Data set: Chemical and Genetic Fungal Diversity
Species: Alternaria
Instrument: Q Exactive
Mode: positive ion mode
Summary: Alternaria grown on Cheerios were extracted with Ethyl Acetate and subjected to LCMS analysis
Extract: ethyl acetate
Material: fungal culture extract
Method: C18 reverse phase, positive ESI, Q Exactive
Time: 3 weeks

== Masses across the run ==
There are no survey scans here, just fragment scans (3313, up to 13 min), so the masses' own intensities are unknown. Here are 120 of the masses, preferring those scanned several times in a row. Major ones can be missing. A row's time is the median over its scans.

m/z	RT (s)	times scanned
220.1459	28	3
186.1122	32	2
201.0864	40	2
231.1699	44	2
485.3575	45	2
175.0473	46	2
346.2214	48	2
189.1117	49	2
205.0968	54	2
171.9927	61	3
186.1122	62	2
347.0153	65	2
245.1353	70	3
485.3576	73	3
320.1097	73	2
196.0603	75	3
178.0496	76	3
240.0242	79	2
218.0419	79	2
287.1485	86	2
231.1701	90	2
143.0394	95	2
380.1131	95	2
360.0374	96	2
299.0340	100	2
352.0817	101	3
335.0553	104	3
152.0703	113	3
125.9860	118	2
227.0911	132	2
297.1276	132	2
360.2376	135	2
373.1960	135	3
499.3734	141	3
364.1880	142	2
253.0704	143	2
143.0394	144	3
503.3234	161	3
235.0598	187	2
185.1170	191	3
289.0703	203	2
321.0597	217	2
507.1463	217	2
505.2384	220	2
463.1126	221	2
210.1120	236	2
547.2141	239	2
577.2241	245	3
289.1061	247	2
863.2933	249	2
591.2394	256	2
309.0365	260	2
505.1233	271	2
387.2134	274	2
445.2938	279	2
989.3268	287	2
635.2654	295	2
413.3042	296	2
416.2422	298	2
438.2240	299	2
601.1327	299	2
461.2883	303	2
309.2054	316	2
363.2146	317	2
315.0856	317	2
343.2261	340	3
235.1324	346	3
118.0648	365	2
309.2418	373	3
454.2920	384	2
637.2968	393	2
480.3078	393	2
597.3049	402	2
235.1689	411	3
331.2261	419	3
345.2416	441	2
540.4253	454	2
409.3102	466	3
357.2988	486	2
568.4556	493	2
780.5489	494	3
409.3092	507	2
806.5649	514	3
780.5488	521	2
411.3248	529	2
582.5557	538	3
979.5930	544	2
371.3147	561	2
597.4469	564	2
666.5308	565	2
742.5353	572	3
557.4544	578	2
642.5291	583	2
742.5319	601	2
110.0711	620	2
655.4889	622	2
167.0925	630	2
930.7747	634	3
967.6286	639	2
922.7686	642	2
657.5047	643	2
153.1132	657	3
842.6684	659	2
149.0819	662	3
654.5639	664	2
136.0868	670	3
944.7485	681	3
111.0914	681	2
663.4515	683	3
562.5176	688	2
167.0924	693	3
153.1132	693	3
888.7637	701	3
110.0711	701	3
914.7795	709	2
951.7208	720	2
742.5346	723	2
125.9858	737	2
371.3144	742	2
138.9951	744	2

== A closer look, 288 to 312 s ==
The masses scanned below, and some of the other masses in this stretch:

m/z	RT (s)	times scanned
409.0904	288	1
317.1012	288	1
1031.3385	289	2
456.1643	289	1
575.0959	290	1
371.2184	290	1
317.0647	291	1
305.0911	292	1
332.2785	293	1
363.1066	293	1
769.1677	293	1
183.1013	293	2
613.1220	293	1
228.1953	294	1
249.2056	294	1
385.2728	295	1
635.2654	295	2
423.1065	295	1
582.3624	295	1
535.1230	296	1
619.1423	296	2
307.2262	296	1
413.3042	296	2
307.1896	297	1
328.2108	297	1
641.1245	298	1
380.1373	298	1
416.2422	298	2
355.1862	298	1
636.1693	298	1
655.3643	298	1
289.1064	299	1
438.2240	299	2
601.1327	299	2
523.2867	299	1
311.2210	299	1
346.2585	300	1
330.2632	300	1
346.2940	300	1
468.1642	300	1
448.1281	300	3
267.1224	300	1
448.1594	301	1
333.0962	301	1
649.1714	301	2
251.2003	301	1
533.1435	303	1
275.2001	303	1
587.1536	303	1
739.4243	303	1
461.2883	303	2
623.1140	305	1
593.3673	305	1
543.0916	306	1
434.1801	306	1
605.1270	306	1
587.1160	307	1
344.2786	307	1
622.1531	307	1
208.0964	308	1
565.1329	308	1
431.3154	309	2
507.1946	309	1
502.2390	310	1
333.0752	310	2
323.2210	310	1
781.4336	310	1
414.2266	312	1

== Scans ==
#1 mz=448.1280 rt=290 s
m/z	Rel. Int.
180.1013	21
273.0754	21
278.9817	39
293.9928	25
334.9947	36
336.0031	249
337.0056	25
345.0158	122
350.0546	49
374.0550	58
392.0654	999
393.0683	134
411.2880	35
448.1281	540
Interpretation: Reads as metal adduct ion. Confidence 0.50.

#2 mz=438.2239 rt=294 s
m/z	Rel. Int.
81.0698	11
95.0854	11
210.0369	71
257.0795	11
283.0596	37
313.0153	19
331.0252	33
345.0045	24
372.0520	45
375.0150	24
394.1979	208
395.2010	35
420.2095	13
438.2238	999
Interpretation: C24H33NNaO5+; most likely C24H33NO5 as [M+Na]+. No structure assigned. This scan alone may not settle the call. Confidence 0.87.
Assigned peaks:
  m/z 438.2238 C24H33NNaO5+ (precursor)
  m/z 394.1979 C22H29NNaO4+
  m/z 257.0795 C15H13O4+
  m/z 210.0369 C7H9NNaO5+
  m/z 95.0854 C7H11+
  m/z 81.0698 C6H9+

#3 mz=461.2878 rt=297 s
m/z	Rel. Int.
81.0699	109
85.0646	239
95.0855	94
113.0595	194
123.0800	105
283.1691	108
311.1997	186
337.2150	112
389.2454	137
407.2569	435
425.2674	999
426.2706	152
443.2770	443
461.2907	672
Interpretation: C27H41O6+; most likely C27H40O6 as [M+H]+. No structure assigned. Confidence 0.74.
Assigned peaks:
  m/z 461.2907 C27H41O6+ (precursor)
  m/z 443.2770 C27H39O5+
  m/z 425.2674 C27H37O4+
  m/z 407.2569 C27H35O3+
  m/z 311.1997 C21H27O2+
  m/z 283.1691 C19H23O2+
  m/z 123.0800 C8H11O+
  m/z 113.0595 C6H9O2+
  m/z 95.0855 C7H11+
  m/z 85.0646 C5H9O+
  m/z 81.0699 C6H9+

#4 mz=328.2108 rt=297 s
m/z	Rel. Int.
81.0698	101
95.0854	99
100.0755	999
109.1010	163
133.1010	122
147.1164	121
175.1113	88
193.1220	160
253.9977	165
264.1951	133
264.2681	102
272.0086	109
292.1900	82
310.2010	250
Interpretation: Ion formula C17H30NO5+; adduct and structure open. Confidence 0.98.
Assigned peaks:
  m/z 310.2010 C17H28NO4+
  m/z 292.1900 C17H26NO3+
  m/z 264.1951 C16H26NO2+
  m/z 193.1220 C12H17O2+
  m/z 175.1113 C12H15O+
  m/z 147.1164 C11H15+
  m/z 133.1010 C10H13+
  m/z 109.1010 C8H13+
  m/z 100.0755 C5H10NO+
  m/z 95.0854 C7H11+
  m/z 81.0698 C6H9+

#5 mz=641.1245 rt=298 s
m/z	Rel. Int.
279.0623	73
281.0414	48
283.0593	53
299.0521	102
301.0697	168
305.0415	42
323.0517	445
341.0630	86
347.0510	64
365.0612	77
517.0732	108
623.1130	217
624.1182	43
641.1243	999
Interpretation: Ion formula C32H26NaO13+; adduct and structure open. This ion alone may not settle the call. Confidence 0.93.
Assigned peaks:
  m/z 641.1243 C32H26NaO13+ (precursor)
  m/z 623.1130 C32H24NaO12+
  m/z 517.0732 C25H18NaO11+
  m/z 347.0510 C18H12NaO6+
  m/z 341.0630 C16H14NaO7+
  m/z 323.0517 C16H12NaO6+
  m/z 305.0415 C16H10NaO5+
  m/z 301.0697 C16H13O6+
  m/z 299.0521 C14H12NaO6+
  m/z 283.0593 C16H11O5+
  m/z 281.0414 C14H10NaO5+
  m/z 279.0623 C15H12NaO4+

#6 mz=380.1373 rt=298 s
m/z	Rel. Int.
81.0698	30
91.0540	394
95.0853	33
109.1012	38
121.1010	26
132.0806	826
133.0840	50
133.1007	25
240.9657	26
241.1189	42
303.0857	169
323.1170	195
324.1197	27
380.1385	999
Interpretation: [M+H]+ of C24H17N3O2; best candidate, uncertain: Benzomalvin B, CN1C(=O)c2ccccc2-n2c(nc3ccccc3c2=O)C1=Cc1ccccc1. Confidence 0.69. Likely class: Pyrimidodiazepines.
Structure candidates for C24H17N3O2 [M+H]+, most likely first:
  69% Benzomalvin B, CN1C(=O)c2ccccc2-n2c(nc3ccccc3c2=O)C1=Cc1ccccc1
  31% none of these
Assigned peaks:
  m/z 380.1385 C24H18N3O2+ (precursor)
  m/z 323.1170 C22H15N2O+
  m/z 132.0806 C9H10N+
  m/z 91.0540 C7H7+

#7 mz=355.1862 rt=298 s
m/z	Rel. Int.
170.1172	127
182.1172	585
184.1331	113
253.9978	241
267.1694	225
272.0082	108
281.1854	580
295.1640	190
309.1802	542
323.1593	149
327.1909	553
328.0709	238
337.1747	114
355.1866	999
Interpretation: C17H27N2O6+; most likely C17H26N2O6 as [M+H]+. No structure assigned. Confidence 0.81.
Assigned peaks:
  m/z 355.1866 C17H27N2O6+ (precursor)
  m/z 337.1747 C17H25N2O5+
  m/z 327.1909 C16H27N2O5+
  m/z 323.1593 C16H23N2O5+
  m/z 309.1802 C16H25N2O4+
  m/z 295.1640 C15H23N2O4+
  m/z 281.1854 C15H25N2O3+
  m/z 267.1694 C14H23N2O3+
  m/z 184.1331 C10H18NO2+
  m/z 182.1172 C10H16NO2+
  m/z 170.1172 C9H16NO2+

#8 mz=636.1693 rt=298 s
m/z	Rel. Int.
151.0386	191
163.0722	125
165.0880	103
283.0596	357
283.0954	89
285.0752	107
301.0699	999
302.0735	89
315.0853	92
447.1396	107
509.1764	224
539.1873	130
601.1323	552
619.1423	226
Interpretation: Ion formula C32H30NO13+; adduct and structure open. Confidence 0.95.
Assigned peaks:
  m/z 619.1423 C32H27O13+
  m/z 601.1323 C32H25O12+
  m/z 315.0853 C17H15O6+
  m/z 301.0699 C16H13O6+
  m/z 285.0752 C16H13O5+
  m/z 283.0954 C17H15O4+
  m/z 283.0596 C16H11O5+
  m/z 151.0386 C8H7O3+

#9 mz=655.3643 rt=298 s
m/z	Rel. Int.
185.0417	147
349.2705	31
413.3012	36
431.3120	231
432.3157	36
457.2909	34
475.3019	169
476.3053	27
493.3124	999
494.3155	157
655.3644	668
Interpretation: C32H56NaO12+; most likely C32H56O12 as [M+Na]+. No structure assigned. Confidence 0.94. Likely class: Prenol lipids.
Assigned peaks:
  m/z 655.3644 C32H56NaO12+ (precursor)
  m/z 493.3124 C26H46NaO7+
  m/z 475.3019 C26H44NaO6+
  m/z 431.3120 C25H44NaO4+
  m/z 185.0417 C6H10NaO5+

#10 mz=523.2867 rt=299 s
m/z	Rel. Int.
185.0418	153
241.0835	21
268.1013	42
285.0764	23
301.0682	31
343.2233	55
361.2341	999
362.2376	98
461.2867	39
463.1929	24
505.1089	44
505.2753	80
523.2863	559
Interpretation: C26H44NaO9+; most likely C26H44O9 as [M+Na]+. No structure assigned. Confidence 0.97.
Structure candidates for C26H44O9 [M+Na]+, most likely first:
  11% CC(O)(CC(=O)O)CC(=O)OCC1=CC(O)C2(C)CCC(C(C)(C)O)C2CCC(C)(O)C(O)CC1 (in silico)
  89% none of these
Assigned peaks:
  m/z 523.2863 C26H44NaO9+ (precursor)
  m/z 505.2753 C26H42NaO8+
  m/z 361.2341 C20H34NaO4+
  m/z 343.2233 C20H32NaO3+
  m/z 185.0418 C6H10NaO5+

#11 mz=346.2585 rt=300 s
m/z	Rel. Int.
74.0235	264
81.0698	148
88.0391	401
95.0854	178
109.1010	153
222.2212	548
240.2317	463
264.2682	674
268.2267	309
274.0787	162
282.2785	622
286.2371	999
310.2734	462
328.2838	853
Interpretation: C18H36NO5+; most likely C18H35NO5 as [M+H]+. No structure assigned. Confidence 0.88.
Assigned peaks:
  m/z 286.2371 C16H32NO3+
  m/z 268.2267 C16H30NO2+
  m/z 240.2317 C15H30NO+
  m/z 222.2212 C15H28N+
  m/z 109.1010 C8H13+
  m/z 95.0854 C7H11+
  m/z 88.0391 C3H6NO2+
  m/z 81.0698 C6H9+
  m/z 74.0235 C2H4NO2+

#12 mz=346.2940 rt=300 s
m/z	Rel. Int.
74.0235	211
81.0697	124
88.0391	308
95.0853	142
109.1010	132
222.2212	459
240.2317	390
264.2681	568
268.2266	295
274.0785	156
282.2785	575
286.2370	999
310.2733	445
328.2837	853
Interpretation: C19H40NO4+; most likely C19H39NO4 as [M+H]+. No structure assigned. Confidence 0.86.
Assigned peaks:
  m/z 328.2837 C19H38NO3+
  m/z 310.2733 C19H36NO2+
  m/z 286.2370 C16H32NO3+
  m/z 282.2785 C18H36NO+
  m/z 268.2266 C16H30NO2+
  m/z 264.2681 C18H34N+
  m/z 240.2317 C15H30NO+
  m/z 109.1010 C8H13+
  m/z 95.0853 C7H11+
  m/z 88.0391 C3H6NO2+
  m/z 81.0697 C6H9+
  m/z 74.0235 C2H4NO2+

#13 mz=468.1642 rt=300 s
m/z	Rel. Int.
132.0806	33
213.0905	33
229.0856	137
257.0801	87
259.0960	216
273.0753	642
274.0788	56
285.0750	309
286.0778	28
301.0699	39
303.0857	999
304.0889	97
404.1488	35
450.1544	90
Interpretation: Ion formula C25H26NO8+; adduct and structure open. Confidence 0.99.
Assigned peaks:
  m/z 450.1544 C25H24NO7+
  m/z 303.0857 C16H15O6+
  m/z 285.0750 C16H13O5+
  m/z 273.0753 C15H13O5+
  m/z 259.0960 C15H15O4+
  m/z 257.0801 C15H13O4+
  m/z 229.0856 C14H13O3+

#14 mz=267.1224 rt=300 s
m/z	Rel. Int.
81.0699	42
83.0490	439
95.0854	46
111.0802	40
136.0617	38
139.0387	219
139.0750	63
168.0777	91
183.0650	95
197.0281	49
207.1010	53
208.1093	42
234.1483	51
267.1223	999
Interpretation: C14H19O5+; most likely C14H18O5 as [M+H]+. No structure assigned. Confidence 0.85.
Assigned peaks:
  m/z 267.1223 C14H19O5+ (precursor)
  m/z 207.1010 C12H15O3+
  m/z 183.0650 C9H11O4+
  m/z 168.0777 C9H12O3+•
  m/z 139.0750 C8H11O2+
  m/z 139.0387 C7H7O3+
  m/z 111.0802 C7H11O+
  m/z 95.0854 C7H11+
  m/z 83.0490 C5H7O+
  m/z 81.0699 C6H9+

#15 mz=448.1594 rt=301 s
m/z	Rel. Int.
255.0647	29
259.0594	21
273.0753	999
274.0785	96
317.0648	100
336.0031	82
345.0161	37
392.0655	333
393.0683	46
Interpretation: Ion formula C22H26NO9+; adduct and structure open. Confidence 0.96.
Assigned peaks:
  m/z 317.0648 C16H13O7+
  m/z 273.0753 C15H13O5+

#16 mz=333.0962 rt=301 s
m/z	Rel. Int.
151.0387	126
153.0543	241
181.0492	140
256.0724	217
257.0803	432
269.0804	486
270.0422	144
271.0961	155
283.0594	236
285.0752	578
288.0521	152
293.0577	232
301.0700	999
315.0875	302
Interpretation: C17H17O7+; most likely C17H16O7 as [M+H]+. No structure assigned. Confidence 1.00.
Assigned peaks:
  m/z 301.0700 C16H13O6+
  m/z 285.0752 C16H13O5+
  m/z 283.0594 C16H11O5+
  m/z 271.0961 C16H15O4+
  m/z 269.0804 C16H13O4+
  m/z 257.0803 C15H13O4+
  m/z 256.0724 C15H12O4+•
  m/z 181.0492 C9H9O4+
  m/z 153.0543 C8H9O3+
  m/z 151.0387 C8H7O3+

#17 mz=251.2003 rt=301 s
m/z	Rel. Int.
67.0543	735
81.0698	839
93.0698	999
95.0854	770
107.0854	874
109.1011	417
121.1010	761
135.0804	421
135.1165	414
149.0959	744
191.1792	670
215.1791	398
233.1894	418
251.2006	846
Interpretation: C16H27O2+; most likely C16H26O2 as [M+H]+. No structure assigned. Confidence 0.70.
Assigned peaks:
  m/z 251.2006 C16H27O2+ (precursor)
  m/z 233.1894 C16H25O+
  m/z 215.1791 C16H23+
  m/z 191.1792 C14H23+
  m/z 149.0959 C10H13O+
  m/z 135.1165 C10H15+
  m/z 135.0804 C9H11O+
  m/z 109.1011 C8H13+
  m/z 107.0854 C8H11+
  m/z 95.0854 C7H11+
  m/z 93.0698 C7H9+
  m/z 81.0698 C6H9+
  m/z 67.0543 C5H7+

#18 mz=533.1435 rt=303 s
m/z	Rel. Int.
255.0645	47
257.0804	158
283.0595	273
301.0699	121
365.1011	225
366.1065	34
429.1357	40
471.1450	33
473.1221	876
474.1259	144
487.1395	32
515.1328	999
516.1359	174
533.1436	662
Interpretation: Tentative composition C29H25O10+. Confidence 0.76.
Assigned peaks:
  m/z 533.1436 C29H25O10+ (precursor)
  m/z 515.1328 C29H23O9+
  m/z 473.1221 C27H21O8+
  m/z 365.1011 C21H17O6+
  m/z 301.0699 C16H13O6+
  m/z 283.0595 C16H11O5+
  m/z 257.0804 C15H13O4+
  m/z 255.0645 C15H11O4+

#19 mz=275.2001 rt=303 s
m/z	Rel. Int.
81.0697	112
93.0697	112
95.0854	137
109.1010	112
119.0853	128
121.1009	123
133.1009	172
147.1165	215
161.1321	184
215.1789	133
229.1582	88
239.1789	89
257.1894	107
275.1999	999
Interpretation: Ion formula C18H27O2+; adduct and structure open. Confidence 1.00. Likely class: Fatty Acyls.
Assigned peaks:
  m/z 275.1999 C18H27O2+ (precursor)
  m/z 257.1894 C18H25O+
  m/z 239.1789 C18H23+
  m/z 229.1582 C16H21O+
  m/z 215.1789 C16H23+
  m/z 161.1321 C12H17+
  m/z 147.1165 C11H15+
  m/z 133.1009 C10H13+
  m/z 119.0853 C9H11+
  m/z 109.1010 C8H13+
  m/z 95.0854 C7H11+
  m/z 93.0697 C7H9+
  m/z 81.0697 C6H9+

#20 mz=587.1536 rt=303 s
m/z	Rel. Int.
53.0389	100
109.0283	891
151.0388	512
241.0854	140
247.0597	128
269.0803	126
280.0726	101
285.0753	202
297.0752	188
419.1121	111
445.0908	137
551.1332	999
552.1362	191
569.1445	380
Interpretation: Ion formula C32H27O11+; adduct and structure open. Confidence 1.00.
Assigned peaks:
  m/z 569.1445 C32H25O10+
  m/z 551.1332 C32H23O9+
  m/z 445.0908 C25H17O8+
  m/z 419.1121 C24H19O7+
  m/z 297.0752 C17H13O5+
  m/z 285.0753 C16H13O5+
  m/z 280.0726 C17H12O4+•
  m/z 269.0803 C16H13O4+
  m/z 247.0597 C13H11O5+
  m/z 241.0854 C15H13O3+
  m/z 151.0388 C8H7O3+
  m/z 109.0283 C6H5O2+
  m/z 53.0389 C4H5+

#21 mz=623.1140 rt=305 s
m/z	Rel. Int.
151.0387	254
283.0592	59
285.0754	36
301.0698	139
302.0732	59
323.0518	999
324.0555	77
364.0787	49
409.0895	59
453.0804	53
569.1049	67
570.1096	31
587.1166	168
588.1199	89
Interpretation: Tentative composition C32H24NaO12+. Confidence 0.80.
Assigned peaks:
  m/z 453.0804 C23H17O10+
  m/z 409.0895 C20H18NaO8+
  m/z 323.0518 C16H12NaO6+
  m/z 301.0698 C16H13O6+
  m/z 283.0592 C16H11O5+
  m/z 151.0387 C8H7O3+

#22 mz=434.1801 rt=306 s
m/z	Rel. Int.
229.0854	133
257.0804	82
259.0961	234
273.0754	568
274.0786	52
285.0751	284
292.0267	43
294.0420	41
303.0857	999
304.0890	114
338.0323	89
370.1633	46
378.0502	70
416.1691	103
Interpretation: Ion formula C22H28NO8+; adduct and structure open. Confidence 0.99.
Assigned peaks:
  m/z 416.1691 C22H26NO7+
  m/z 370.1633 C21H24NO5+
  m/z 303.0857 C16H15O6+
  m/z 285.0751 C16H13O5+
  m/z 273.0754 C15H13O5+
  m/z 259.0961 C15H15O4+
  m/z 257.0804 C15H13O4+
  m/z 229.0854 C14H13O3+

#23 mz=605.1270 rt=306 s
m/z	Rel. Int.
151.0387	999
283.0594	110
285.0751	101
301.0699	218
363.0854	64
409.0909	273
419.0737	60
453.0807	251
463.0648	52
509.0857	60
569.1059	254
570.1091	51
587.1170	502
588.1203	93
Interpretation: C31H25O13+; most likely C31H24O13 as [M+H]+. No structure assigned. Confidence 0.76.
Assigned peaks:
  m/z 587.1170 C31H23O12+
  m/z 569.1059 C31H21O11+
  m/z 509.0857 C29H17O9+
  m/z 463.0648 C24H15O10+
  m/z 453.0807 C23H17O10+
  m/z 409.0909 C22H17O8+
  m/z 363.0854 C21H15O6+
  m/z 301.0699 C16H13O6+
  m/z 285.0751 C16H13O5+
  m/z 283.0594 C16H11O5+
  m/z 151.0387 C8H7O3+

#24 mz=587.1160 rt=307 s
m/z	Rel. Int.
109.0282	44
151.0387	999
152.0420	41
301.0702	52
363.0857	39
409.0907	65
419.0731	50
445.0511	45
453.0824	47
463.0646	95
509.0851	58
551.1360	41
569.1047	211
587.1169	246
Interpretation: Comes out with scan 23, and the two masses fit one molecule, C31H24O13, as [M+H]+ there and [M+H-H2O]+ here. Going by this scan only: Losses from the precursor: H2O to 569.1047. Formula candidates: C30H20N4NaO8+ 0.33. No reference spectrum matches.

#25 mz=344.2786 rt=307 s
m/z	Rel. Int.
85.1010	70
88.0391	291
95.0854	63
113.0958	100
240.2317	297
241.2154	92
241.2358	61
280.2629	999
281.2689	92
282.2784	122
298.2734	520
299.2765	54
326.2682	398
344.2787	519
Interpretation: Ion formula C19H38NO4+; adduct and structure open. Confidence 1.00.
Assigned peaks:
  m/z 344.2787 C19H38NO4+ (precursor)
  m/z 326.2682 C19H36NO3+
  m/z 298.2734 C18H36NO2+
  m/z 282.2784 C18H36NO+
  m/z 280.2629 C18H34NO+
  m/z 241.2154 C15H29O2+
  m/z 240.2317 C15H30NO+
  m/z 113.0958 C7H13O+
  m/z 95.0854 C7H11+
  m/z 88.0391 C3H6NO2+
  m/z 85.1010 C6H13+

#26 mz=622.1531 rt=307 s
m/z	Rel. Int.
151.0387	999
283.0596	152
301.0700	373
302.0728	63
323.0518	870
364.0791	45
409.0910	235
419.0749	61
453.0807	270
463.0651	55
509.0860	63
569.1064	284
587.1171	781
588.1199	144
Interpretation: Elutes with scan 23, and together they fit one molecule, C31H24O13, as [M+H]+ there and [M+NH4]+ here. The ion is then C31H28NO13+.
Assigned peaks:
  m/z 587.1171 C31H23O12+
  m/z 569.1064 C31H21O11+
  m/z 509.0860 C29H17O9+
  m/z 463.0651 C24H15O10+
  m/z 453.0807 C23H17O10+
  m/z 419.0749 C23H15O8+
  m/z 409.0910 C22H17O8+
  m/z 301.0700 C16H13O6+
  m/z 283.0596 C16H11O5+
  m/z 151.0387 C8H7O3+

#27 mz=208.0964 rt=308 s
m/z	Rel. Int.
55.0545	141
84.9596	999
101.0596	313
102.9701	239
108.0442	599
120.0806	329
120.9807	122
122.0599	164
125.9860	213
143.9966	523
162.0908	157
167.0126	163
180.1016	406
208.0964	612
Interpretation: Likely calcium adduct ion: CaC5H18N3O3+. Confidence 0.67.

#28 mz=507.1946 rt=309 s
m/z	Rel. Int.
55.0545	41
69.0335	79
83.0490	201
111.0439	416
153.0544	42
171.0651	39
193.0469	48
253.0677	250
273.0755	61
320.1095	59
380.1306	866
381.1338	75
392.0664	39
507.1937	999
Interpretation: Fragments with one fitting formula: 111.0439 C6H7O2+, 83.0490 C5H7O+, 69.0335 C4H5O+. No confident formula. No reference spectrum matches.

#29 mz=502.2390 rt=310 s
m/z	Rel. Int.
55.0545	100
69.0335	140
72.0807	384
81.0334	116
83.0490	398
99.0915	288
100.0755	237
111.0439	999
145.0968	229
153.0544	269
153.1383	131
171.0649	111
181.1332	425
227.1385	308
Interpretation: Fragments with one fitting formula: 171.0649 C8H11O4+, 153.1383 C9H17N2+, 153.0544 C8H9O3+, 145.0968 C6H13N2O2+, 111.0439 C6H7O2+, 100.0755 C5H10NO+, 99.0915 C5H11N2+, 83.0490 C5H7O+, 81.0334 C5H5O+, 72.0807 C4H10N+, 69.0335 C4H5O+, 55.0545 C4H7+. Formula candidates: C22H36N3O10+ 0.23. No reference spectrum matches.

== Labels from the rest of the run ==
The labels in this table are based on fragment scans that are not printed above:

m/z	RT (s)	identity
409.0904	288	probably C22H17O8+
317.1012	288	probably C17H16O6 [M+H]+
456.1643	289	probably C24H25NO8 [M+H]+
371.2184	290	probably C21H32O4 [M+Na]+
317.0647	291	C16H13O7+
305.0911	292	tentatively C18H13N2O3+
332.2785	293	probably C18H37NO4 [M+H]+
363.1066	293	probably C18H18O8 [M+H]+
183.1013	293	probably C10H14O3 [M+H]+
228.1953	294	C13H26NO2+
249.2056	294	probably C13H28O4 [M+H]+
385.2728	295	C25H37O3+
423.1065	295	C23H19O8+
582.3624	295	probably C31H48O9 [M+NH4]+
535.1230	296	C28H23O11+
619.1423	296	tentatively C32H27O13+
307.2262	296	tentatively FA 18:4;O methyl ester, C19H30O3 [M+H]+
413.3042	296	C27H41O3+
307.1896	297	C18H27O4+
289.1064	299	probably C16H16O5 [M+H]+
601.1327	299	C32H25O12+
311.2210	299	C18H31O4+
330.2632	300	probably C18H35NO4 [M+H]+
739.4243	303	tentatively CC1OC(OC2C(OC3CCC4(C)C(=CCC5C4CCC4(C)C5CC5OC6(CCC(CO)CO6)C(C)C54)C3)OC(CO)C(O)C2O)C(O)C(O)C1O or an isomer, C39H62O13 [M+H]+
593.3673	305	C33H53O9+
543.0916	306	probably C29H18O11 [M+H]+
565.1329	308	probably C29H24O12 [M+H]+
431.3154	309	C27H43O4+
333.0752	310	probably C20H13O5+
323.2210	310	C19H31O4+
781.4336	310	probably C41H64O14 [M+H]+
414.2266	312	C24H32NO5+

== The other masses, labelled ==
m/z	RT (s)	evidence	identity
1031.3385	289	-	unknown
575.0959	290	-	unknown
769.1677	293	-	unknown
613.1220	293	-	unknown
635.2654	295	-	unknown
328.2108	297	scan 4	C17H30NO5+
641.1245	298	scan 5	probably C32H26NaO13+
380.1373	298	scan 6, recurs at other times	tentatively Benzomalvin B, C24H17N3O2 [M+H]+ (perhaps background, or a peak's tail)
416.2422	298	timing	probably [M+H]+ of the molecule that gives 438.2240 (C24H33NO5)
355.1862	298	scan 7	probably C17H26N2O6 [M+H]+
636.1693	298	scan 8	C32H30NO13+
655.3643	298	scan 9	probably C32H56O12 [M+Na]+
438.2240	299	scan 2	probably C24H33NO5 [M+Na]+
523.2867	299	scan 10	probably C26H44O9 [M+Na]+
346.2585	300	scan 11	probably C18H35NO5 [M+H]+
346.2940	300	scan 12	probably C19H39NO4 [M+H]+
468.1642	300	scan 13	C25H26NO8+
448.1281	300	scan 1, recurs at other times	probably a metal adduct ion (perhaps background, or a peak's tail)
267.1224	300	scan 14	probably C14H18O5 [M+H]+
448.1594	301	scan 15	C22H26NO9+
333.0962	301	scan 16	probably C17H16O7 [M+H]+
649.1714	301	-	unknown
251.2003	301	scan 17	probably C16H26O2 [M+H]+
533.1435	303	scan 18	tentatively C29H25O10+
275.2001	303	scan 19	C18H27O2+
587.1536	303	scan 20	C32H27O11+
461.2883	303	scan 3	probably C27H40O6 [M+H]+
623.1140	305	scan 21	tentatively C32H24NaO12+
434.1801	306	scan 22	C22H28NO8+
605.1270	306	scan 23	probably C31H24O13 [M+H]+
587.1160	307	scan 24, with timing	probably [M+H-H2O]+ of the molecule that gives 605.1270 (C31H24O13)
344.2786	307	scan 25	C19H38NO4+
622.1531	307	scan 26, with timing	probably [M+NH4]+ of the molecule that gives 605.1270 (C31H24O13)
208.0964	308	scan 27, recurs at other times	probably a calcium adduct ion (perhaps background, or a peak's tail)
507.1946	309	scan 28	unknown
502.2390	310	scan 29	unknown

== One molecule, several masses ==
- At 299 s, 2 masses probably come from one molecule, C24H33NO5: 438.2240 [M+Na]+ and 416.2422 [M+H]+.
- At 306 s, 3 masses probably come from one molecule, C31H24O13: 605.1270 [M+H]+, 622.1531 [M+NH4]+ and 587.1160 [M+H-H2O]+.